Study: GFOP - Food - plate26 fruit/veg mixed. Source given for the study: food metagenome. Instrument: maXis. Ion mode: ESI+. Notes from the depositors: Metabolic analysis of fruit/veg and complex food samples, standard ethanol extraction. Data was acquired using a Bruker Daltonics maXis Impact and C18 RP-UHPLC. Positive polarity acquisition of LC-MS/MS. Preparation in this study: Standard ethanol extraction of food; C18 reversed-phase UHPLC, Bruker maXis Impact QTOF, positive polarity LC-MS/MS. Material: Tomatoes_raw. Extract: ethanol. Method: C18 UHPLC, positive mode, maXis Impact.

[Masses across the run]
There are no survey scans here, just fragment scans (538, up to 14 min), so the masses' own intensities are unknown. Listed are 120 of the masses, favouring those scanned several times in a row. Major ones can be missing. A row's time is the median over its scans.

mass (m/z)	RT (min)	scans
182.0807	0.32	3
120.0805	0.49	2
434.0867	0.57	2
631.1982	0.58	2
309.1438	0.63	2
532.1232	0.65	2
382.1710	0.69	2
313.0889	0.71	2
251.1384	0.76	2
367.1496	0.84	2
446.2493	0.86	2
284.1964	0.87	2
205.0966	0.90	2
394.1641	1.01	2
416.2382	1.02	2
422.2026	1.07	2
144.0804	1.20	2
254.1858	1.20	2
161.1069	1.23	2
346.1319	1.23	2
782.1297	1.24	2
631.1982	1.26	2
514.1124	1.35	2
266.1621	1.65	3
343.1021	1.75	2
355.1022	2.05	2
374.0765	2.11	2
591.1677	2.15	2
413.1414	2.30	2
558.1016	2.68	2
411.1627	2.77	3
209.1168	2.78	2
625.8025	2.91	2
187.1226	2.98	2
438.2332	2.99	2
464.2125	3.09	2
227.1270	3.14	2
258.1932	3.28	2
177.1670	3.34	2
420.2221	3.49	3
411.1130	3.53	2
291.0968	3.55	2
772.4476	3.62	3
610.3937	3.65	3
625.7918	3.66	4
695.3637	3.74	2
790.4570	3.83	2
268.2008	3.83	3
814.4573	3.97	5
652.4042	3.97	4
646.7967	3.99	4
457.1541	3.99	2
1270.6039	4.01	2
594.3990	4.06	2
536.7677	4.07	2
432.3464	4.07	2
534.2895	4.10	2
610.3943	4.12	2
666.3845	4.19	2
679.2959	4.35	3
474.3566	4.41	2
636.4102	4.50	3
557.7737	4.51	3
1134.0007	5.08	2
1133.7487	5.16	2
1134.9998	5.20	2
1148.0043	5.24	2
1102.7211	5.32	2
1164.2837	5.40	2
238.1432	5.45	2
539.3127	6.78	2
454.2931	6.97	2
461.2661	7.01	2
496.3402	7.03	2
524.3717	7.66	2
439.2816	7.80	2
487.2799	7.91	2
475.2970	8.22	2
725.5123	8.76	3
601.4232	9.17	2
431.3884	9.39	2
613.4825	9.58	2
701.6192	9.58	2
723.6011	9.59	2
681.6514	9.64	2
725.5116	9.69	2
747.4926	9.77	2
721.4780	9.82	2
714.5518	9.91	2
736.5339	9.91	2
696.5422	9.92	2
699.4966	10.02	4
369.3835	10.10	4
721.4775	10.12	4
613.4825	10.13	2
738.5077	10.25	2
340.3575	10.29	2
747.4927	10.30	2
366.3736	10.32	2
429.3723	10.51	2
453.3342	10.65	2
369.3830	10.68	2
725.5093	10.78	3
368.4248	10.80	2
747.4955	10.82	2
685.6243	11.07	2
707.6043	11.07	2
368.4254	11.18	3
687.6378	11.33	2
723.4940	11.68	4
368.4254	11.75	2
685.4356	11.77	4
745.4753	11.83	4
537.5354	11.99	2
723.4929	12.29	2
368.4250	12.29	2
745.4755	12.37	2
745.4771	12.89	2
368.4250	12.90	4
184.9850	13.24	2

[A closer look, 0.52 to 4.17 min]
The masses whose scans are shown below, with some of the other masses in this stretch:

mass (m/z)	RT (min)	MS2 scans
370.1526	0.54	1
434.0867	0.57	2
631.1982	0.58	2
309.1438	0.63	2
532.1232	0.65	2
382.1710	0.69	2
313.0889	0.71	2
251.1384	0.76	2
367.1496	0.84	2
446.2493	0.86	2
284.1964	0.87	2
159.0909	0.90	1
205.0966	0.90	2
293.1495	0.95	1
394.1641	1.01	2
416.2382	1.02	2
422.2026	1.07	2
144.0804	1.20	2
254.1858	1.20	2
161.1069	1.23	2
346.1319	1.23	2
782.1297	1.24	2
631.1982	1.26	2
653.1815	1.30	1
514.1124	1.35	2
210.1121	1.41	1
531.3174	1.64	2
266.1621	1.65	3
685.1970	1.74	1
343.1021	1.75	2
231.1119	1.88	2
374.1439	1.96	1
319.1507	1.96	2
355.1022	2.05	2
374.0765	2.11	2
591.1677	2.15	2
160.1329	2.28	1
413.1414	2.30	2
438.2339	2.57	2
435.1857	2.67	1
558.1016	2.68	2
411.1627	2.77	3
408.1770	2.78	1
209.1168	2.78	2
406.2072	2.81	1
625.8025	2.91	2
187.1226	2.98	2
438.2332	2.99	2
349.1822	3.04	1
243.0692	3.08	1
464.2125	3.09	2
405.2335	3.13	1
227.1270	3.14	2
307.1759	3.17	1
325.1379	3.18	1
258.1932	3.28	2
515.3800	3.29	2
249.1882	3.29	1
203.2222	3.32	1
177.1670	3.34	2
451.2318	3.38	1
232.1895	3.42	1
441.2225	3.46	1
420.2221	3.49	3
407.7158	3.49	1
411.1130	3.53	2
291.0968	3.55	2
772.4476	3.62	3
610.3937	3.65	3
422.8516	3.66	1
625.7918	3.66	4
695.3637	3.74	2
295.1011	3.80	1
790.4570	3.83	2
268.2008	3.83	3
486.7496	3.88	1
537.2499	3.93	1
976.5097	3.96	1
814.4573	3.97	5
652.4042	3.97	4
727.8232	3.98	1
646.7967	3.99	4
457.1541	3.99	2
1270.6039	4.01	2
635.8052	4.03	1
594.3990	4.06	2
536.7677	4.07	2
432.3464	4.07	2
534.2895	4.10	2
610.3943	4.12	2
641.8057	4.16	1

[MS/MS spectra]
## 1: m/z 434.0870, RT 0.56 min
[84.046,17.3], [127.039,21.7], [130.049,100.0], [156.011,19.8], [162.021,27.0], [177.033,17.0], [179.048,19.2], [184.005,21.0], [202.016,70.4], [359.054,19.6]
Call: Neutral losses: C2H5NO2 to 359.054. Low-mass fragments fit 130.049 C5H8NO3+. Candidate ion formulas, none certain: C15H20N3O10S+, score 0.25. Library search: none.

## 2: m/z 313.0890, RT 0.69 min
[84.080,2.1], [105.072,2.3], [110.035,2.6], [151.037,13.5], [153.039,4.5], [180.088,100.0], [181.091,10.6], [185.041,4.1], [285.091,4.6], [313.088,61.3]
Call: Best ion formula, uncertain: C12H18NaO8+. This scan alone may not settle the call. Some main peaks are unassigned, so the spectrum may be mixed.

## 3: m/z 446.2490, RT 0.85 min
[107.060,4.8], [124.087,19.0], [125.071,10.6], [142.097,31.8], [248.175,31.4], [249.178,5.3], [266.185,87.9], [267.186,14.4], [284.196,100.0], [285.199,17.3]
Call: C20H36N3O8+; most likely C20H35N3O8 as [M+H]+. No structure assigned.
Peak formulas, by exact mass:
  107.060 C6H7N2+
  124.087 C6H10N3+
  125.071 C6H9N2O+
  142.097 C6H12N3O+
  248.175 C14H22N3O+
  266.185 C14H24N3O2+
  284.196 C14H26N3O3+

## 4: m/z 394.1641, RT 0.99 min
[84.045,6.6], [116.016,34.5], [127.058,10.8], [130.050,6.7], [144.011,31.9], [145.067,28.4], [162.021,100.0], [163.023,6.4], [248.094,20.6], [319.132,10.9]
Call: C15H28N3O7S+; most likely C15H27N3O7S as [M+H]+. No structure assigned.
Peak formulas, by exact mass:
  84.045 C4H6NO+
  116.016 C4H6NOS+
  127.058 C7H11S+
  130.050 C5H8NO3+
  144.011 C5H6NO2S+
  162.021 C5H8NO3S+
  248.094 C10H18NO4S+
  319.132 C13H23N2O5S+ (loss of C2H5NO2)
Possible structures for C15H27N3O7S [M+H]+ (probability):
  NC(CCC(=O)NC(CSCCCCCO)C(=O)NCC(=O)O)C(=O)O, p=0.09
  CC(C)(CCO)SCC(NC(=O)CCC(N)C(=O)O)C(=O)NCC(=O)O, p=0.09
  CCCC(O)CSCC(NC(=O)CCC(N)C(=O)O)C(=O)NCC(=O)O, p=0.05
  other, p=0.77

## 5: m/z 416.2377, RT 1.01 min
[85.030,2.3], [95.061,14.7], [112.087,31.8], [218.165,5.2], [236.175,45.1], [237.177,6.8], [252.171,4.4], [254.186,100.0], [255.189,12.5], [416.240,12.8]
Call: C19H34N3O7+; most likely C19H33N3O7 as [M+H]+. No structure assigned.
Peak formulas, by exact mass:
  95.061 C5H7N2+
  112.087 C5H10N3+
  218.165 C13H20N3+
  236.175 C13H22N3O+
  252.171 C13H22N3O2+
  254.186 C13H24N3O2+
  416.240 C19H34N3O7+ precursor

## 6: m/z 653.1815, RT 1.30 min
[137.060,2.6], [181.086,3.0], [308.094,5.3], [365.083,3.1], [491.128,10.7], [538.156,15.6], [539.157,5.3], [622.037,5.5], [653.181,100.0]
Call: C26H34N2NaO16+; most likely C26H34N2O16 as [M+Na]+. No structure assigned. This ion alone may not settle the call.
Peak formulas, by exact mass:
  137.060 C8H9O2+
  181.086 C10H13O3+
  653.181 C26H34N2NaO16+ precursor

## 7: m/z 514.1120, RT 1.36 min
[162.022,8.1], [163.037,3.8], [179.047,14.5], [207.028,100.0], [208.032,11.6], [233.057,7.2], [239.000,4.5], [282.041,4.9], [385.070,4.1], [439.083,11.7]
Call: Best ion formula, uncertain: C20H24N3O11S+. Likely class: Carboxylic acids and derivatives.
Peak formulas, by exact mass:
  162.022 C5H8NO3S+
  179.047 C5H11N2O3S+
  207.028 C10H7O5+
  239.000 C10H7O5S+
  385.070 C15H17N2O8S+
  439.083 C18H19N2O9S+ (loss of C2H5NO2)

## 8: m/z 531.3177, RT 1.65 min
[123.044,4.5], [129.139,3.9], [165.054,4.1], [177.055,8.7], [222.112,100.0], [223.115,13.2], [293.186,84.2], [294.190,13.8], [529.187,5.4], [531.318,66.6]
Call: [M+H]+ of C28H42N4O6, probably Kukoamine A, O=C(CCc1ccc(O)c(O)c1)NCCCNCCCCNCCCNC(=O)CCc1ccc(O)c(O)c1. Likely class: Phenols.
Peak formulas, by exact mass:
  123.044 C7H7O2+ (piece *Cc1ccc(O)c(O)c1)
  165.054 C9H9O3+ (piece *C(=O)CCc1ccc(O)c(O)c1)
  177.055 C10H9O3+
  222.112 C12H16NO3+ (piece *CCCNC(=O)CCc1ccc(O)c(O)c1)
  293.186 C16H25N2O3+ (piece *CCCCNCCCNC(=O)CCc1ccc(O)c(O)c1)
  531.318 C28H43N4O6+ precursor
Possible structures for C28H42N4O6 [M+H]+ (probability):
  Kukoamine A, O=C(CCc1ccc(O)c(O)c1)NCCCNCCCCNCCCNC(=O)CCc1ccc(O)c(O)c1, p=0.82
  Kukoamine B, NCCCN(CCCCNCCCNC(=O)CCc1ccc(O)c(O)c1)C(=O)CCc1ccc(O)c(O)c1, p=0.14
  other, p=0.04

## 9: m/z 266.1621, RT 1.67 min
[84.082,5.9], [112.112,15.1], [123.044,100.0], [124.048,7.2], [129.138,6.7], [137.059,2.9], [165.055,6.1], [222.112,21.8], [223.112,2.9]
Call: Low-mass fragments fit 129.138 C7H17N2+, 112.112 C7H14N+, 84.082 C5H10N+. Formula: undetermined. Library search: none.

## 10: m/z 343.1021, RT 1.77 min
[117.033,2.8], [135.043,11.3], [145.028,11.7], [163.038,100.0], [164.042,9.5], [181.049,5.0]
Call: Likely Caffeic acid hexoside, O=C(C=Cc1ccc(O)c(O)c1)OC1OC(CO)C(O)C(O)C1O or a close isomer (C15H18O9, [M+H]+). Likely class: Cinnamic acids and derivatives.
Peak formulas, by exact mass:
  135.043 C8H7O2+
  145.028 C9H5O2+
  163.038 C9H7O3+
  181.049 C9H9O4+
Possible structures for C15H18O9 [M+H]+ (probability):
  Caffeic acid hexoside, O=C(C=Cc1ccc(O)c(O)c1)OC1OC(CO)C(O)C(O)C1O, p=0.30
  Caffeic acid 3-glucoside, O=C(O)C=Cc1ccc(O)c(OC2OC(CO)C(O)C(O)C2O)c1, p=0.04
  other, p=0.66

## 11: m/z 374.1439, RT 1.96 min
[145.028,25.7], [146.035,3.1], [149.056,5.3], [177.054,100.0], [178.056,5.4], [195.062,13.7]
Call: [M+NH4]+ of C16H20O9; a weak lead is COc1cc(C=CC(=O)O)ccc1OC1OC(CO)C(O)C(O)C1O or something close to it. Likely class: Organooxygen compounds.
Peak formulas, by exact mass:
  145.028 C9H5O2+
  177.054 C10H9O3+

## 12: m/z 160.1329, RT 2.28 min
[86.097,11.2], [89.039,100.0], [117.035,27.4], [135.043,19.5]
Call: Best ion formula, uncertain: C8H18NO2+. Some main peaks are unassigned, so the spectrum may be mixed.

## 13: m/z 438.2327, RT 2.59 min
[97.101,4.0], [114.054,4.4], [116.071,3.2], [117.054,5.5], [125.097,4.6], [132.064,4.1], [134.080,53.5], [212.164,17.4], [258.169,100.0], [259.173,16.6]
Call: Best ion formula, uncertain: C19H36NO10+.
Peak formulas, by exact mass:
  97.101 C7H13+
  114.054 C5H8NO2+
  117.054 C5H9O3+
  125.097 C8H13O+
  132.064 C5H10NO3+
  134.080 C5H12NO3+
  212.164 C12H22NO2+
  258.169 C13H24NO4+

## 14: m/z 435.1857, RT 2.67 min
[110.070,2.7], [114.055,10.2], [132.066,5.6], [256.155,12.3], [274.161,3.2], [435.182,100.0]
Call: Low-mass fragments fit 132.066 C5H10NO3+, 114.055 C5H8NO2+. Candidate ion formulas, none certain: C20H27N4O7+, score 0.08. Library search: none.

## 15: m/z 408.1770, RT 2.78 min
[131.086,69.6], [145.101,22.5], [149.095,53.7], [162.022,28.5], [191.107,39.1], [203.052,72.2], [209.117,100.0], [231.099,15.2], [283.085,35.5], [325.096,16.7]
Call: Low-mass fragments fit 131.086 C10H11+. Candidate ion formulas, none certain: C19H26N3O7+, score 0.17. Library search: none.

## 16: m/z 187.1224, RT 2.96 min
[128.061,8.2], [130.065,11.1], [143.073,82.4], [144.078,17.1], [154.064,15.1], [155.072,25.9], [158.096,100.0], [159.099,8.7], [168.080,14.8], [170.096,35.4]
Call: [M+H]+ of C12H14N2; best candidate, uncertain: Tetrahydroharman, CC1NCCc2c1[nH]c1ccccc21.
Peak formulas, by exact mass:
  130.065 C9H8N+ (loss of C3H7N)
  158.096 C11H12N+ (loss of CH3N)
  170.096 C12H12N+ (loss of NH3)
Possible structures for C12H14N2 [M+H]+ (probability):
  Tetrahydroharman, CC1NCCc2c1[nH]c1ccccc21, p=0.63
  1-methyl-2,3,4,5-tetrahydro-1H-pyrido[4,3-b]indole, CC1NCCc2[nH]c3ccccc3c21, p=0.06
  other, p=0.31

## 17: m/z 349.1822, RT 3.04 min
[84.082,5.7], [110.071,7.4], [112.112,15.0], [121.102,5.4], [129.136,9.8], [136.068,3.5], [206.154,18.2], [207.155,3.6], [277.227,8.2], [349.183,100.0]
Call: Low-mass fragments fit 121.102 C9H13+, 112.112 C7H14N+, 84.082 C5H10N+. Formula: undetermined. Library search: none.

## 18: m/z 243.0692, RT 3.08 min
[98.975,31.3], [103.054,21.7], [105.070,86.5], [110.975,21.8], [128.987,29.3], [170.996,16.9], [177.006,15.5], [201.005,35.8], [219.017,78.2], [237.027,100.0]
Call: Low-mass fragments fit 105.070 C8H9+, 103.054 C8H7+. Formula: undetermined. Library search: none.

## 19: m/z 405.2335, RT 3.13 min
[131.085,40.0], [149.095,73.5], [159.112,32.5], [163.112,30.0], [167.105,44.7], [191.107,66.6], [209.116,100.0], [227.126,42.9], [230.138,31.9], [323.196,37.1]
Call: C17H33N4O7+; most likely C17H32N4O7 as [M+H]+. No structure assigned. Likely class: Polypeptides. This scan alone may not settle the call.
Peak formulas, by exact mass:
  131.085 C10H11+
  149.095 C10H13O+
  159.112 C7H15N2O2+
  163.112 C11H15O+
  167.105 C10H15O2+
  191.107 C12H15O2+
  209.116 C12H17O3+
  227.126 C12H19O4+
  230.138 C11H20NO4+
Possible structures for C17H32N4O7 [M+H]+ (probability):
  CC(C)CC(NC(=O)C(CO)NC(=O)C(NC(=O)C(N)CO)C(C)C)C(=O)O (in silico), p=0.13
  CCC(C)C(NC(=O)C(CO)NC(=O)C(NC(=O)C(N)CO)C(C)C)C(=O)O (in silico), p=0.04
  other, p=0.83

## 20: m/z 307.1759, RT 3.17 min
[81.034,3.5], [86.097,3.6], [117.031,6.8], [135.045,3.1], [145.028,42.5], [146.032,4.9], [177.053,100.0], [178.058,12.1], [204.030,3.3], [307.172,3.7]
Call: [M+H]+ of C15H22N4O3, probably Feruloyl agmatine, COc1cc(C=CC(=O)NCCCCNC(=N)N)ccc1O.
Peak formulas, by exact mass:
  117.031 C3H5N2O3+
  145.028 C9H5O2+
Possible structures for C15H22N4O3 [M+H]+ (probability):
  Feruloyl agmatine, COc1cc(C=CC(=O)NCCCCNC(=N)N)ccc1O, p=0.71
  other, p=0.29

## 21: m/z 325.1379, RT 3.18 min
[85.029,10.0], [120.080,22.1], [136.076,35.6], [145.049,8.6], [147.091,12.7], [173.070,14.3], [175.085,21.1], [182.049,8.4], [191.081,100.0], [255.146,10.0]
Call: Best ion formula, uncertain: C15H21N2O6+. The call may need more than this one scan.
Peak formulas, by exact mass:
  85.029 C4H5O2+
  120.080 C8H10N+
  136.076 C8H10NO+
  145.049 C6H9O4+
  147.091 C9H11N2+
  173.070 C10H9N2O+
  175.085 C10H11N2O+
  191.081 C10H11N2O2+
Possible structures for C15H20N2O6 [M+H]+ (probability):
  Quinoxalinedione + 2Methyl +, Cc1cc2[nH]c(=O)c(=O)n(CC(O)C(O)C(O)CO)c2cc1C, p=0.46
  Cc1cc2[nH]c(=O)c(=O)[nH]c2c(CC(O)C(O)C(O)CO)c1C, p=0.03
  other, p=0.51

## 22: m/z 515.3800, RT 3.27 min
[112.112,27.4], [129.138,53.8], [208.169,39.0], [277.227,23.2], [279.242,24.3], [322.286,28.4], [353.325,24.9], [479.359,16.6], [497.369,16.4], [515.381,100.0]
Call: Neutral losses: H2O to 497.369, 2 H2O to 479.359, C6H10O5 to 353.325. Low-mass fragments fit 129.138 C7H17N2+, 112.112 C7H14N+. Candidate ion formulas, none certain: C26H51N4O6+, score 0.27. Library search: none.

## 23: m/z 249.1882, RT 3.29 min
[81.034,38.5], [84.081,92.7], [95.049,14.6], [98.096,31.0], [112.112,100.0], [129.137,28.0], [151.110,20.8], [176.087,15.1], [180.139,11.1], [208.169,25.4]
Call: Formula: undetermined. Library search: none.

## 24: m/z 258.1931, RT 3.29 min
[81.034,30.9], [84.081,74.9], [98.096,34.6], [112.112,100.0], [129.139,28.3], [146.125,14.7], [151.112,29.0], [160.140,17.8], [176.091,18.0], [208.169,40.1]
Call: Low-mass fragments fit 129.139 C7H17N2+, 112.112 C7H14N+, 98.096 C6H12N+, 84.081 C5H10N+. Formula: undetermined. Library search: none.

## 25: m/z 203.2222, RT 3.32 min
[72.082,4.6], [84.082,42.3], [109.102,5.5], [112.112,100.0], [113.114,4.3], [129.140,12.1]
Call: [M+H]+ of C10H26N4, probably Spermine, NCCCNCCCCNCCCN. Some main peaks are unassigned, so the spectrum may be mixed.

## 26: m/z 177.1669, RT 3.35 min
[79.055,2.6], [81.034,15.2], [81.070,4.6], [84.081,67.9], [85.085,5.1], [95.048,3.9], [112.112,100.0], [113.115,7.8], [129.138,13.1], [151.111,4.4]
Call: Formula: undetermined. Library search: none.

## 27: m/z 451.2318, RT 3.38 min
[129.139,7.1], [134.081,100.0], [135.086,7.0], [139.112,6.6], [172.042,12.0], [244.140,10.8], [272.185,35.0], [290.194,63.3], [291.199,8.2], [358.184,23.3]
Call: Low-mass fragments fit 134.081 C5H12NO3+, 129.139 C7H17N2+. Formula: undetermined. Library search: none.

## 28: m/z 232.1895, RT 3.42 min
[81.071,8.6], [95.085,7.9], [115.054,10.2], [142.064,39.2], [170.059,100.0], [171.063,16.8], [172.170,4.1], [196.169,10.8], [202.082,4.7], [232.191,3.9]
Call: Neutral losses: 2 H2O to 196.169. Formula: undetermined. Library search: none.

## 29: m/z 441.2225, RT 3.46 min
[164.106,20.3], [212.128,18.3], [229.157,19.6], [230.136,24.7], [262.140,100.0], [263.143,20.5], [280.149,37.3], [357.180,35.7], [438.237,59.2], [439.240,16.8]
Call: Formula: undetermined. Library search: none.

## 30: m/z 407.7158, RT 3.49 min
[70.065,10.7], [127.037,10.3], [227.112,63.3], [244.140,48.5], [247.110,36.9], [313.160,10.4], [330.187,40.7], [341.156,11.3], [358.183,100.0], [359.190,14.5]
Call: Low-mass fragments fit 70.065 C4H8N+. Formula: undetermined. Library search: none.

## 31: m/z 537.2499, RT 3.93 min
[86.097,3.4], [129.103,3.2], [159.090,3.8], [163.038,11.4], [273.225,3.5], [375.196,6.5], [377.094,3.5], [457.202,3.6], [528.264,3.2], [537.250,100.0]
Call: Neutral losses: C6H10O5 to 375.196. Low-mass fragments fit 129.103 C6H13N2O+, 86.097 C5H12N+. Formula: undetermined. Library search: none.

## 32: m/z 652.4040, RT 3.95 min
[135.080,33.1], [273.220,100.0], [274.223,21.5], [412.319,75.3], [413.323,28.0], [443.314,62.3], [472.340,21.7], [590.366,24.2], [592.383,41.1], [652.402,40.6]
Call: Best ion formula, uncertain: C35H58NO10+.
Peak formulas, by exact mass:
  135.080 C9H11O+
  273.220 C19H29O+
  412.319 C27H42NO2+
  443.314 C28H43O4+
  472.340 C29H46NO4+
  590.366 C33H52NO8+ (loss of C2H6O2)
  592.383 C33H54NO8+ (loss of C2H4O2)
  652.402 C35H58NO10+ precursor

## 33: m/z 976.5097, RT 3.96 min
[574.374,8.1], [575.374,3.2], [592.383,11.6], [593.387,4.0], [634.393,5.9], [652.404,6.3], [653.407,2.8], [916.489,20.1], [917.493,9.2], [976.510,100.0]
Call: Neutral losses: C2H4O2 to 916.489, C12H20O10 to 652.404. Formula: undetermined. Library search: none.

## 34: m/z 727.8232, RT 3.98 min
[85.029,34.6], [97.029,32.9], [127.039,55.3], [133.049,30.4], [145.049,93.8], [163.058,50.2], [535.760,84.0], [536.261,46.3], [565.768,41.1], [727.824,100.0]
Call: Neutral losses: C6H10O5 to 565.768. Low-mass fragments fit 85.029 C4H5O2+. Formula: undetermined. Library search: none.

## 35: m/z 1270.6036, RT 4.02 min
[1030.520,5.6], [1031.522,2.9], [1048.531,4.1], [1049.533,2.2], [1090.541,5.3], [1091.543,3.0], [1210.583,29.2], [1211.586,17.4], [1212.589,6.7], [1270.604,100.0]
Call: C58H96NO29+; most likely C58H95NO29 as [M+H]+. No structure assigned. Likely class: Steroids and steroid derivatives.
Peak formulas, by exact mass:
  1031.522 C47H83O24+
  1049.533 C47H85O25+
  1090.541 C52H84NO23+
  1210.583 C56H92NO27+ (loss of C2H4O2)
  1270.604 C58H96NO29+ precursor
Possible structures for C58H95NO29 [M+H]+ (probability):
  Esculeoside A, CC(=O)OC1CC(COC2OC(CO)C(O)C(O)C2O)CNC12OC1CC3C4CCC5CC(OC6OC(CO)C(OC7OC(CO)C(O)C(OC8OCC(O)C(O)C8O)C7OC7OC(CO)C(O)C(O)C7O)C(O)C6O)CCC5(C)C4CCC3(C)C1C2C, p=0.47
  CC(=O)OC1C(OC2OC(CO)C(O)C(O)C2O)C(C)CNC12OC1CC3C4CCC5CC(OC6OC(CO)C(OC7OC(CO)C(O)C(OC8OCC(O)C(O)C8O)C7OC7OC(CO)C(O)C(O)C7O)C(O)C6O)CCC5(C)C4CCC3(C)C1C2C, p=0.09
  CC(=O)OC1CC(COC2OC(CO)C(O)C(O)C2O)CNC12OC1CC3C4CCC5CC(OC6OC(CO)C(OC7OC(CO)C(OC8OCC(O)C(O)C8O)C(O)C7OC7OC(CO)C(O)C(O)C7O)C(O)C6O)CCC5(C)C4CCC3(C)C1C2C, p=0.09
  CC(=O)OC1CC(COC2OC(CO)C(O)C(O)C2O)CNC12OC1CC3C4CCC5CC(OC6OC(CO)C(OC7OC(CO)C(O)C(O)C7OC7OC(CO)C(O)C(OC8OCC(O)C(O)C8O)C7O)C(O)C6O)CCC5(C)C4CCC3(C)C1C2C, p=0.06
  other, p=0.29

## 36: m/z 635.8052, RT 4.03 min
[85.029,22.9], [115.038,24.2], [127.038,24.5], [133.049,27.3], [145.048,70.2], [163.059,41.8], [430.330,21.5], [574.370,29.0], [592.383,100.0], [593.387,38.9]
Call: Low-mass fragments fit 85.029 C4H5O2+. Formula: undetermined. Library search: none.

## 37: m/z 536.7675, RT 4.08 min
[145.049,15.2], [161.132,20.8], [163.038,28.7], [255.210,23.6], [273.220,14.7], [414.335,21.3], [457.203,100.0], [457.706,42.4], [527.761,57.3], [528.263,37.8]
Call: Low-mass fragments fit 161.132 C12H17+. Formula: undetermined. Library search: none.

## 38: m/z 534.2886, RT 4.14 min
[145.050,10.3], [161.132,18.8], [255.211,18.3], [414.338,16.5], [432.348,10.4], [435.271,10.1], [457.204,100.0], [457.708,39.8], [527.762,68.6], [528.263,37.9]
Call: Low-mass fragments fit 161.132 C12H17+. Formula: undetermined. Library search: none.

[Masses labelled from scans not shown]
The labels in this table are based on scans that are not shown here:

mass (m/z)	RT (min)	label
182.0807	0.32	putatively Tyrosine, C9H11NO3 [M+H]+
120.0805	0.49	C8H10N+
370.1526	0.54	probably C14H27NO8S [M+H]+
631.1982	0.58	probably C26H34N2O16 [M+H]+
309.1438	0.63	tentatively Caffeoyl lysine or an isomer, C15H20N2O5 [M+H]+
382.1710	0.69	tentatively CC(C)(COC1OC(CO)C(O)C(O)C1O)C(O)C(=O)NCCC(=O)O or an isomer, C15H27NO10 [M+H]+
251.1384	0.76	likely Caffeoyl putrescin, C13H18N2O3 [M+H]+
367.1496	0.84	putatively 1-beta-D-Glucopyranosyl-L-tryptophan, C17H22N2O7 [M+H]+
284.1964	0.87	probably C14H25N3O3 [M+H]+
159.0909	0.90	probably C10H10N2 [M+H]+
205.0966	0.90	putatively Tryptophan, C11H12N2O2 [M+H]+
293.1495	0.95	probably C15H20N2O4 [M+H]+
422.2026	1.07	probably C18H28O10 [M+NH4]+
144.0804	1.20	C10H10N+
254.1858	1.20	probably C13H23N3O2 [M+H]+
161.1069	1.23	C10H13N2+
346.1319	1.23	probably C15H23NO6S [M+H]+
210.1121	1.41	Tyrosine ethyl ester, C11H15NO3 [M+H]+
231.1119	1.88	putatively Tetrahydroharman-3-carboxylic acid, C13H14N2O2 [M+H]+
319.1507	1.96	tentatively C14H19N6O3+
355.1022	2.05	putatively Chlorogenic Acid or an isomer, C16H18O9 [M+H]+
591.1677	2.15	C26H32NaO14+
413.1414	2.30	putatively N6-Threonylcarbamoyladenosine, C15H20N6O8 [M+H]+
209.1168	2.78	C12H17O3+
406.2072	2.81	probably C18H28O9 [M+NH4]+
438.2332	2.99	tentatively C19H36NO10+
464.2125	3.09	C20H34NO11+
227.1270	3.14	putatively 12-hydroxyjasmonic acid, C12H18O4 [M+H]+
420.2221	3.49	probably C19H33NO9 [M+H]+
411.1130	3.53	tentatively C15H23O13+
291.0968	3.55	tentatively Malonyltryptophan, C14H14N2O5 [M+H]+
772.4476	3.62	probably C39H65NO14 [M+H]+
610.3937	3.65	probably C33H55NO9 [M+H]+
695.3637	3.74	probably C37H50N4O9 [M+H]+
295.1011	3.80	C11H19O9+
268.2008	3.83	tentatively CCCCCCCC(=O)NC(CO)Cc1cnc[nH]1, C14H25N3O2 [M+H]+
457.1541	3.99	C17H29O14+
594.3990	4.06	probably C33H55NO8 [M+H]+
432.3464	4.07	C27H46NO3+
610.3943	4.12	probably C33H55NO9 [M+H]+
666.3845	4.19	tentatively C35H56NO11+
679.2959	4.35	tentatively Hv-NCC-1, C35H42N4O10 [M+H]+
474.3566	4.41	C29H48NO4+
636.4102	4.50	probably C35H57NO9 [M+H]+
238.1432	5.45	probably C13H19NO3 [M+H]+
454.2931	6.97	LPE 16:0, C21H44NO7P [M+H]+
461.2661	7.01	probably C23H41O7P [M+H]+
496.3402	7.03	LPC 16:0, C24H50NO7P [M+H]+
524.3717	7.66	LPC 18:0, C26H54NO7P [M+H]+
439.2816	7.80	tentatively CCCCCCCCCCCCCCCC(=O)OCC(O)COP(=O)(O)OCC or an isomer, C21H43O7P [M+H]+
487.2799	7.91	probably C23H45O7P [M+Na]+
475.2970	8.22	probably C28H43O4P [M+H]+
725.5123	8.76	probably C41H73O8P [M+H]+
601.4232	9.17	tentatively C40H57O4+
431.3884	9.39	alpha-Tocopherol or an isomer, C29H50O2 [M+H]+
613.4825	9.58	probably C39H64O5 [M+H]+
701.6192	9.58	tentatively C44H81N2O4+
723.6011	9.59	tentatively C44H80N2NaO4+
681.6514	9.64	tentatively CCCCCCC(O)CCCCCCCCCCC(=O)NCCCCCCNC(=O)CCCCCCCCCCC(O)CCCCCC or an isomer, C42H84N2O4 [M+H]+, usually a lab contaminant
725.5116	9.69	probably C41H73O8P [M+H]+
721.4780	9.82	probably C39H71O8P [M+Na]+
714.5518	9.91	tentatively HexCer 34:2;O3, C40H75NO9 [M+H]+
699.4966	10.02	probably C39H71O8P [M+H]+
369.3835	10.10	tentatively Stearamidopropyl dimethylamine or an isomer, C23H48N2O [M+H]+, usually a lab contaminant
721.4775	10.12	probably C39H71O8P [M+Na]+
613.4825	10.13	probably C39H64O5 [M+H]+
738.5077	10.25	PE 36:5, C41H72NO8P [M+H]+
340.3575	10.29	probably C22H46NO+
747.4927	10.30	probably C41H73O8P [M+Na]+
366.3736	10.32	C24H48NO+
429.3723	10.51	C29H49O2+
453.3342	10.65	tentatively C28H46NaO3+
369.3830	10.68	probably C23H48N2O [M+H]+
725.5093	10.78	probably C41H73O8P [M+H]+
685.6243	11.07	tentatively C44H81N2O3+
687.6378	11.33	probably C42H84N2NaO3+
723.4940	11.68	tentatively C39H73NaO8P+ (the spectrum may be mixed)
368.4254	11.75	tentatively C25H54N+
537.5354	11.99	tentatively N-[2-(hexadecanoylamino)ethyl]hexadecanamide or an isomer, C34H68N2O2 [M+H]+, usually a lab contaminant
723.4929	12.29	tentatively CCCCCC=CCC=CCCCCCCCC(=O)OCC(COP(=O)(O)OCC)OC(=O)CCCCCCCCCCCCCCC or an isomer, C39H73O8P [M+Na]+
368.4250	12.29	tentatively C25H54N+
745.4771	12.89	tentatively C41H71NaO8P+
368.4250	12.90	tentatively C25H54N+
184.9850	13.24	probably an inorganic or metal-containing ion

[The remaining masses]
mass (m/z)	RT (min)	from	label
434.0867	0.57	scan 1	unlabelled
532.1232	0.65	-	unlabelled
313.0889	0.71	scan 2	tentatively C12H18NaO8+ (the spectrum may be mixed)
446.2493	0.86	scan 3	probably C20H35N3O8 [M+H]+
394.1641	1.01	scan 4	probably C15H27N3O7S [M+H]+
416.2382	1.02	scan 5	probably C19H33N3O7 [M+H]+
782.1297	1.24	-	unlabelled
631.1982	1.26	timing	probably [M+H]+ of the molecule that gives 653.1815 (C26H34N2O16)
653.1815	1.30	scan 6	probably C26H34N2O16 [M+Na]+
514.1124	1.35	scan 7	tentatively C20H24N3O11S+
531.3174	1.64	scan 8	likely Kukoamine A, C28H42N4O6 [M+H]+
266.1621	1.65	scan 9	unlabelled
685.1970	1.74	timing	probably [2M+H]+ of the molecule that gives 343.1021 (likely Caffeic acid hexoside or an isomer)
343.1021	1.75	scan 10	likely Caffeic acid hexoside or an isomer, C15H18O9 [M+H]+
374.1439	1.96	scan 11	tentatively COc1cc(C=CC(=O)O)ccc1OC1OC(CO)C(O)C(O)C1O or an isomer, C16H20O9 [M+NH4]+
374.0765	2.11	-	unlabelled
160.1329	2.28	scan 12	tentatively C8H18NO2+ (the spectrum may be mixed)
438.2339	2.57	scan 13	tentatively C19H36NO10+
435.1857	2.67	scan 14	unlabelled
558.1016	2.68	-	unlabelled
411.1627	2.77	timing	probably [M+Na]+ of the molecule that gives 406.2072 (C18H28O9)
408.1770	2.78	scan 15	unlabelled
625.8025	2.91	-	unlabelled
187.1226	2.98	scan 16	tentatively Tetrahydroharman, C12H14N2 [M+H]+
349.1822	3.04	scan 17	unlabelled
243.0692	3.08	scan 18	unlabelled
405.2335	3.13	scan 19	probably C17H32N4O7 [M+H]+
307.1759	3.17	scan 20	likely Feruloyl agmatine, C15H22N4O3 [M+H]+
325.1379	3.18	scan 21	tentatively C15H21N2O6+
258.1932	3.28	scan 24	unlabelled
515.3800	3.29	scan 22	unlabelled
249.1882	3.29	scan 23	unlabelled
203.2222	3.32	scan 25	likely Spermine, C10H26N4 [M+H]+ (the spectrum may be mixed)
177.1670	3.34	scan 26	unlabelled
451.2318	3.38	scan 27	unlabelled
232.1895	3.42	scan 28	unlabelled
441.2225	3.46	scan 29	unlabelled
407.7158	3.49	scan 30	unlabelled
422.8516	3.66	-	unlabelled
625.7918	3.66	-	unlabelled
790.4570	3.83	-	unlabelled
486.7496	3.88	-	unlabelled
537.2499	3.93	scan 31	unlabelled
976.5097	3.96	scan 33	unlabelled
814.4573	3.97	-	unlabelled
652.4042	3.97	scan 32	tentatively C35H58NO10+
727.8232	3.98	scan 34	unlabelled
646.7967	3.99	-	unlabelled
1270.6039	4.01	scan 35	probably C58H95NO29 [M+H]+
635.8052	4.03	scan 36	unlabelled
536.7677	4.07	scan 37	unlabelled
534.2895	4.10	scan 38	unlabelled
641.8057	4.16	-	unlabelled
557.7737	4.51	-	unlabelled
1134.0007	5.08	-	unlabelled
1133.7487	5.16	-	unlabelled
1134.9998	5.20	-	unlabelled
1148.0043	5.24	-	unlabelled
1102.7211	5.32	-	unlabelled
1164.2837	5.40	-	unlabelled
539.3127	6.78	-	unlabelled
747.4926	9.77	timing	probably [M+Na]+ of the molecule that gives 725.5116 (C41H73O8P)
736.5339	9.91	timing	probably [M+Na]+ of the molecule that gives 714.5518 (tentatively HexCer 34:2;O3)
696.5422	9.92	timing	probably [M+H-H2O]+ of the molecule that gives 714.5518 (tentatively HexCer 34:2;O3)
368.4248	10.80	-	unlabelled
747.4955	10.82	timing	probably [M+Na]+ of the molecule that gives 725.5093 (C41H73O8P)
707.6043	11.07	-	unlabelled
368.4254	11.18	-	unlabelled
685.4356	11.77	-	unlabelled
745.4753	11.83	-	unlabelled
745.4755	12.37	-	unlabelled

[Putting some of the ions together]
- At 1.30 min, 2 masses probably come from one molecule, C26H34N2O16: 653.1815 [M+Na]+ and 631.1982 [M+H]+.
- At 1.75 min, 2 masses probably come from one molecule, likely Caffeic acid hexoside or an isomer (C15H18O9): 343.1021 [M+H]+ and 685.1970 [2M+H]+.
- At 2.81 min, 2 masses probably come from one molecule, C18H28O9: 406.2072 [M+NH4]+ and 411.1627 [M+Na]+.
- At 9.69 min, 2 masses probably come from one molecule, C41H73O8P: 725.5116 [M+H]+ and 747.4926 [M+Na]+.
- At 9.91 min, 3 masses probably come from one molecule, tentatively HexCer 34:2;O3 (C40H75NO9): 714.5518 [M+H]+, 736.5339 [M+Na]+ and 696.5422 [M+H-H2O]+.
- At 10.78 min, 2 masses probably come from one molecule, C41H73O8P: 725.5093 [M+H]+ and 747.4955 [M+Na]+.